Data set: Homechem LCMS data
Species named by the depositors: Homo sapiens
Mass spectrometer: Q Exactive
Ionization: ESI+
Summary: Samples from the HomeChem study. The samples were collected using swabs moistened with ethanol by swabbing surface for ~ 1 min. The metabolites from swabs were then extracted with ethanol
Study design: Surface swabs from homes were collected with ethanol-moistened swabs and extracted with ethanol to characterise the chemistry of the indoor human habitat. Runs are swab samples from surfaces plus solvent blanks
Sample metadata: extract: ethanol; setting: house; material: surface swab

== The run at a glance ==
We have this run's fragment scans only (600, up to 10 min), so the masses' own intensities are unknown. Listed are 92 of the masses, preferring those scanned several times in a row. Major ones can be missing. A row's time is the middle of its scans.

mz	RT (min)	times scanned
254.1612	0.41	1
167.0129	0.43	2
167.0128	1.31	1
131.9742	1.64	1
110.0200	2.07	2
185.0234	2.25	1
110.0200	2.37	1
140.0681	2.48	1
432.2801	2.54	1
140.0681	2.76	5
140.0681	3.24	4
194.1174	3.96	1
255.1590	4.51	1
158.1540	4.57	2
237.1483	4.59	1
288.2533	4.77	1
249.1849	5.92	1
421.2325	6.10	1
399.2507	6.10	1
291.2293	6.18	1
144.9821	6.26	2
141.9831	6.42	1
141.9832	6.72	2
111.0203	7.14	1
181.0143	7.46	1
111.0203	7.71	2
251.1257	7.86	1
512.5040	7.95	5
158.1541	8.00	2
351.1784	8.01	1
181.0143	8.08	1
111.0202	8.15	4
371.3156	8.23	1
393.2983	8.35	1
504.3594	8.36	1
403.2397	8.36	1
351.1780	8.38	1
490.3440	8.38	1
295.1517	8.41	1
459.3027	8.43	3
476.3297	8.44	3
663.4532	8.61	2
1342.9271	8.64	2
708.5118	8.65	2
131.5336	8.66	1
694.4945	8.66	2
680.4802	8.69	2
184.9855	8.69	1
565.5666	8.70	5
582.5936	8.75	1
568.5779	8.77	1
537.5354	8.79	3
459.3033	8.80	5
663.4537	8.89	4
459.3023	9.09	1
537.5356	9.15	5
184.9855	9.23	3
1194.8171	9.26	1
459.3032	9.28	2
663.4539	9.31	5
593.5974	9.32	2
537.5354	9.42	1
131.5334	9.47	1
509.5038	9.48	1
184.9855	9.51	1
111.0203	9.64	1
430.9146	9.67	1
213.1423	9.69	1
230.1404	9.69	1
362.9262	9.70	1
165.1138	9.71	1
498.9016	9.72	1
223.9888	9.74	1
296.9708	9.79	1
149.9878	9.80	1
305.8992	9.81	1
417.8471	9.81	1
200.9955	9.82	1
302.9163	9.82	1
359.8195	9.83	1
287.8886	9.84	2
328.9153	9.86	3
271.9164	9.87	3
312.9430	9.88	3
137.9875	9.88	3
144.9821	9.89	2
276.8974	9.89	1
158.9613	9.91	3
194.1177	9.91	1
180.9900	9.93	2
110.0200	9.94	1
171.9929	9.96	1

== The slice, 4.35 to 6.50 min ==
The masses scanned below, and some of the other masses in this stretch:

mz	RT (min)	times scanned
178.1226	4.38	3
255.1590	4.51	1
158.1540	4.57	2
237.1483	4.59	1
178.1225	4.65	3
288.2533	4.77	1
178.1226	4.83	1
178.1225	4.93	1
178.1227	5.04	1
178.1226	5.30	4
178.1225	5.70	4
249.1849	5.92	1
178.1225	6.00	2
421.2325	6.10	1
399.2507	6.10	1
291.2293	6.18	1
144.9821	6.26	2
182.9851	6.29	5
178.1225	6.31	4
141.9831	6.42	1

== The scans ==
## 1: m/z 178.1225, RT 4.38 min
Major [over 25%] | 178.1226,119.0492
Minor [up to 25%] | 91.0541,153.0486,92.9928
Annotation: Composition C11H16NO+; not identified further.
Peak formulas, by exact mass: m/z 91.0541 C7H7+ (loss of C4H9NO) | m/z 119.0492 C8H7O+ (loss of C3H9N) | m/z 178.1226 C11H16NO+ precursor

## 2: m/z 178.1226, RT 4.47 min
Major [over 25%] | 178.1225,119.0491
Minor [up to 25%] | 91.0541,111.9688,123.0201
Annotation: Composition C11H16NO+; not identified further.
Peak formulas, by exact mass: m/z 91.0541 C7H7+ (loss of C4H9NO) | m/z 119.0491 C8H7O+ (loss of C3H9N) | m/z 178.1225 C11H16NO+ precursor

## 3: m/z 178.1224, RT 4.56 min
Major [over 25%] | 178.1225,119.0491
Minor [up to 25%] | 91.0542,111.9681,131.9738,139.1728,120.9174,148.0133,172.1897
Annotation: Composition C11H16NO+; not identified further.
Peak formulas, by exact mass: m/z 91.0542 C7H7+ (loss of C4H9NO) | m/z 119.0491 C8H7O+ (loss of C3H9N) | m/z 178.1225 C11H16NO+ precursor
Structure candidates for C11H16NO [M]+, most likely first: trimethyl(phenacyl)azanium, C[N+](C)(C)CC(=O)c1ccccc1: 47% | other: 53%

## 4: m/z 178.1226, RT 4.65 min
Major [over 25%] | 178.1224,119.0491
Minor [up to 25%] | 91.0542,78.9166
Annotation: Composition C11H16NO+; not identified further.
Peak formulas, by exact mass: m/z 91.0542 C7H7+ (loss of C4H9NO) | m/z 119.0491 C8H7O+ (loss of C3H9N) | m/z 178.1224 C11H16NO+ precursor

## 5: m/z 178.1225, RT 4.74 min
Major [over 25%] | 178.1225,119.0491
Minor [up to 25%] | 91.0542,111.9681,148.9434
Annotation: Composition C11H16NO+; not identified further.
Peak formulas, by exact mass: m/z 91.0542 C7H7+ (loss of C4H9NO) | m/z 119.0491 C8H7O+ (loss of C3H9N) | m/z 178.1225 C11H16NO+ precursor

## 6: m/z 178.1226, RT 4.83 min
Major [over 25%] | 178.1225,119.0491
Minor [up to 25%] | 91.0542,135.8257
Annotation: Composition C11H16NO+; not identified further.
Peak formulas, by exact mass: m/z 91.0542 C7H7+ (loss of C4H9NO) | m/z 119.0491 C8H7O+ (loss of C3H9N) | m/z 178.1225 C11H16NO+ precursor

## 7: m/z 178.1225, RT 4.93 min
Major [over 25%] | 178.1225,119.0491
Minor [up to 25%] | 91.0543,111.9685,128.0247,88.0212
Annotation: Composition C11H16NO+; not identified further.
Peak formulas, by exact mass: m/z 91.0543 C7H7+ (loss of C4H9NO) | m/z 119.0491 C8H7O+ (loss of C3H9N) | m/z 178.1225 C11H16NO+ precursor
Structure candidates for C11H16NO [M]+, most likely first: trimethyl(phenacyl)azanium, C[N+](C)(C)CC(=O)c1ccccc1: 15% | (2-formylphenyl)methyl-trimethylazanium, C[N+](C)(C)Cc1ccccc1C=O: 5% | other: 80%

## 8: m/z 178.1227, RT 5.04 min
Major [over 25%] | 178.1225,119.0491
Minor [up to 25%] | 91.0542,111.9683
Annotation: Composition C11H16NO+; not identified further.
Peak formulas, by exact mass: m/z 91.0542 C7H7+ (loss of C4H9NO) | m/z 119.0491 C8H7O+ (loss of C3H9N) | m/z 178.1225 C11H16NO+ precursor

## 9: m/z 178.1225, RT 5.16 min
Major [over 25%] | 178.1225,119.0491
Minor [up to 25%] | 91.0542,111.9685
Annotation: Composition C11H16NO+; not identified further.
Peak formulas, by exact mass: m/z 91.0542 C7H7+ (loss of C4H9NO) | m/z 119.0491 C8H7O+ (loss of C3H9N) | m/z 178.1225 C11H16NO+ precursor

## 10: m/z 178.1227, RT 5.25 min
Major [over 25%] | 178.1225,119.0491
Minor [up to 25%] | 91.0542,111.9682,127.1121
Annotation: Composition C11H16NO+; not identified further.
Peak formulas, by exact mass: m/z 91.0542 C7H7+ (loss of C4H9NO) | m/z 119.0491 C8H7O+ (loss of C3H9N) | m/z 178.1225 C11H16NO+ precursor

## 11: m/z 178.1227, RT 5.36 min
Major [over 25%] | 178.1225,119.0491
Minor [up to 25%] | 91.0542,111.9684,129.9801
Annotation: Composition C11H16NO+; not identified further.
Peak formulas, by exact mass: m/z 91.0542 C7H7+ (loss of C4H9NO) | m/z 119.0491 C8H7O+ (loss of C3H9N) | m/z 178.1225 C11H16NO+ precursor

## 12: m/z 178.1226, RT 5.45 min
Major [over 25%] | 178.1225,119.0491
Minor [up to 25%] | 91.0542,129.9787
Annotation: Composition C11H16NO+; not identified further.
Peak formulas, by exact mass: m/z 91.0542 C7H7+ (loss of C4H9NO) | m/z 119.0491 C8H7O+ (loss of C3H9N) | m/z 178.1225 C11H16NO+ precursor

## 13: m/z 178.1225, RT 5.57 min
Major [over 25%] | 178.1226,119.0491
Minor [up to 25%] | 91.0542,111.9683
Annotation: Composition C11H16NO+; not identified further.
Peak formulas, by exact mass: m/z 91.0542 C7H7+ (loss of C4H9NO) | m/z 119.0491 C8H7O+ (loss of C3H9N) | m/z 178.1226 C11H16NO+ precursor

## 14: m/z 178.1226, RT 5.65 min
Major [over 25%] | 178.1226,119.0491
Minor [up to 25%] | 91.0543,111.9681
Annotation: Composition C11H16NO+; not identified further.
Peak formulas, by exact mass: m/z 91.0543 C7H7+ (loss of C4H9NO) | m/z 119.0491 C8H7O+ (loss of C3H9N) | m/z 178.1226 C11H16NO+ precursor

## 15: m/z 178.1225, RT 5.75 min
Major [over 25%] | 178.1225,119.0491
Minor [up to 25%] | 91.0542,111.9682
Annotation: Composition C11H16NO+; not identified further.
Peak formulas, by exact mass: m/z 91.0542 C7H7+ (loss of C4H9NO) | m/z 119.0491 C8H7O+ (loss of C3H9N) | m/z 178.1225 C11H16NO+ precursor

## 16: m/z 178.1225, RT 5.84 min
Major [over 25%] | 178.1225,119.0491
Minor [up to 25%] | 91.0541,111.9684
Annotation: Composition C11H16NO+; not identified further.
Peak formulas, by exact mass: m/z 91.0541 C7H7+ (loss of C4H9NO) | m/z 119.0491 C8H7O+ (loss of C3H9N) | m/z 178.1225 C11H16NO+ precursor

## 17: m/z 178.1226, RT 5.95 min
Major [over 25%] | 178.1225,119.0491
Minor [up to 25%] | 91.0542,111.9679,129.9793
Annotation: Composition C11H16NO+; not identified further.
Peak formulas, by exact mass: m/z 91.0542 C7H7+ (loss of C4H9NO) | m/z 119.0491 C8H7O+ (loss of C3H9N) | m/z 178.1225 C11H16NO+ precursor

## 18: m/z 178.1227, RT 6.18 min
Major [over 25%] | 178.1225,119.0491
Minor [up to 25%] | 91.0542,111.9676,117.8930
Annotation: Composition C11H16NO+; not identified further.
Peak formulas, by exact mass: m/z 91.0542 C7H7+ (loss of C4H9NO) | m/z 119.0491 C8H7O+ (loss of C3H9N) | m/z 178.1225 C11H16NO+ precursor

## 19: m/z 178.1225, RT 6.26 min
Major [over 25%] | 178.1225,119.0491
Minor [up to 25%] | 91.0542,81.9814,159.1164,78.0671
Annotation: Composition C11H16NO+; not identified further.
Peak formulas, by exact mass: m/z 91.0542 C7H7+ (loss of C4H9NO) | m/z 119.0491 C8H7O+ (loss of C3H9N) | m/z 178.1225 C11H16NO+ precursor

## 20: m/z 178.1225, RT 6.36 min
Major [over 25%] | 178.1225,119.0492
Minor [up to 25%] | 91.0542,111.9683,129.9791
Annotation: Composition C11H16NO+; not identified further.
Peak formulas, by exact mass: m/z 91.0542 C7H7+ (loss of C4H9NO) | m/z 119.0492 C8H7O+ (loss of C3H9N) | m/z 178.1225 C11H16NO+ precursor

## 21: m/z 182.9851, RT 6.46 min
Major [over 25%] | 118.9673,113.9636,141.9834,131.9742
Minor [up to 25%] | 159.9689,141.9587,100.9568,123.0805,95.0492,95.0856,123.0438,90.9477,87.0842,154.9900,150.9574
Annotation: Reads as inorganic or metal-containing ion.

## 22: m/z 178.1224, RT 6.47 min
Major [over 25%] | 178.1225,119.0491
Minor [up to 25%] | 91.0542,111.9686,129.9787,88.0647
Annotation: Composition C11H16NO+; not identified further.
Peak formulas, by exact mass: m/z 91.0542 C7H7+ (loss of C4H9NO) | m/z 119.0491 C8H7O+ (loss of C3H9N) | m/z 178.1225 C11H16NO+ precursor

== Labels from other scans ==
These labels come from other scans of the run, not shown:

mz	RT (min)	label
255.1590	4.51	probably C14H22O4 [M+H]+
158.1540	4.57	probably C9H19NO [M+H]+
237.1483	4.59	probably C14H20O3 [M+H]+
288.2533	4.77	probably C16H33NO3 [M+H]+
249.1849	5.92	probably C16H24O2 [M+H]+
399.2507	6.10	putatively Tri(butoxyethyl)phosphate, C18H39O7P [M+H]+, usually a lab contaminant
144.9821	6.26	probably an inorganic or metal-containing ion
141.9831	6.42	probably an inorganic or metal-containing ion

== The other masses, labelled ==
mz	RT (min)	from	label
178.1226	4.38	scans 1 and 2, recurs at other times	C11H16NO+ (perhaps background, or a peak's tail)
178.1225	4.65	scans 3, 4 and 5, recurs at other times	C11H16NO+ (perhaps background, or a peak's tail)
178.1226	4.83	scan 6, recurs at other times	C11H16NO+ (perhaps background, or a peak's tail)
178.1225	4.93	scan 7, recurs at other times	C11H16NO+ (perhaps background, or a peak's tail)
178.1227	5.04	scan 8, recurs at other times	C11H16NO+ (perhaps background, or a peak's tail)
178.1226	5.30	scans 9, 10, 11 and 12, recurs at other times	C11H16NO+ (perhaps background, or a peak's tail)
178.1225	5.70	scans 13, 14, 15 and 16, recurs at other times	C11H16NO+ (perhaps background, or a peak's tail)
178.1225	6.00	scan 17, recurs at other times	C11H16NO+ (perhaps background, or a peak's tail)
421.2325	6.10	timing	probably [M+Na]+ of the molecule that gives 399.2507 (putatively Tri(butoxyethyl)phosphate), usually a lab contaminant
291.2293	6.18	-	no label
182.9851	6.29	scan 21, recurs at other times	probably an inorganic or metal-containing ion (perhaps background, or a peak's tail)
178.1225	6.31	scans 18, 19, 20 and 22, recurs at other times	C11H16NO+ (perhaps background, or a peak's tail)

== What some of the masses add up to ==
- At 6.10 min, 2 masses probably come from one molecule, putatively Tri(butoxyethyl)phosphate (C18H39O7P), usually a lab contaminant: 399.2507 [M+H]+ and 421.2325 [M+Na]+.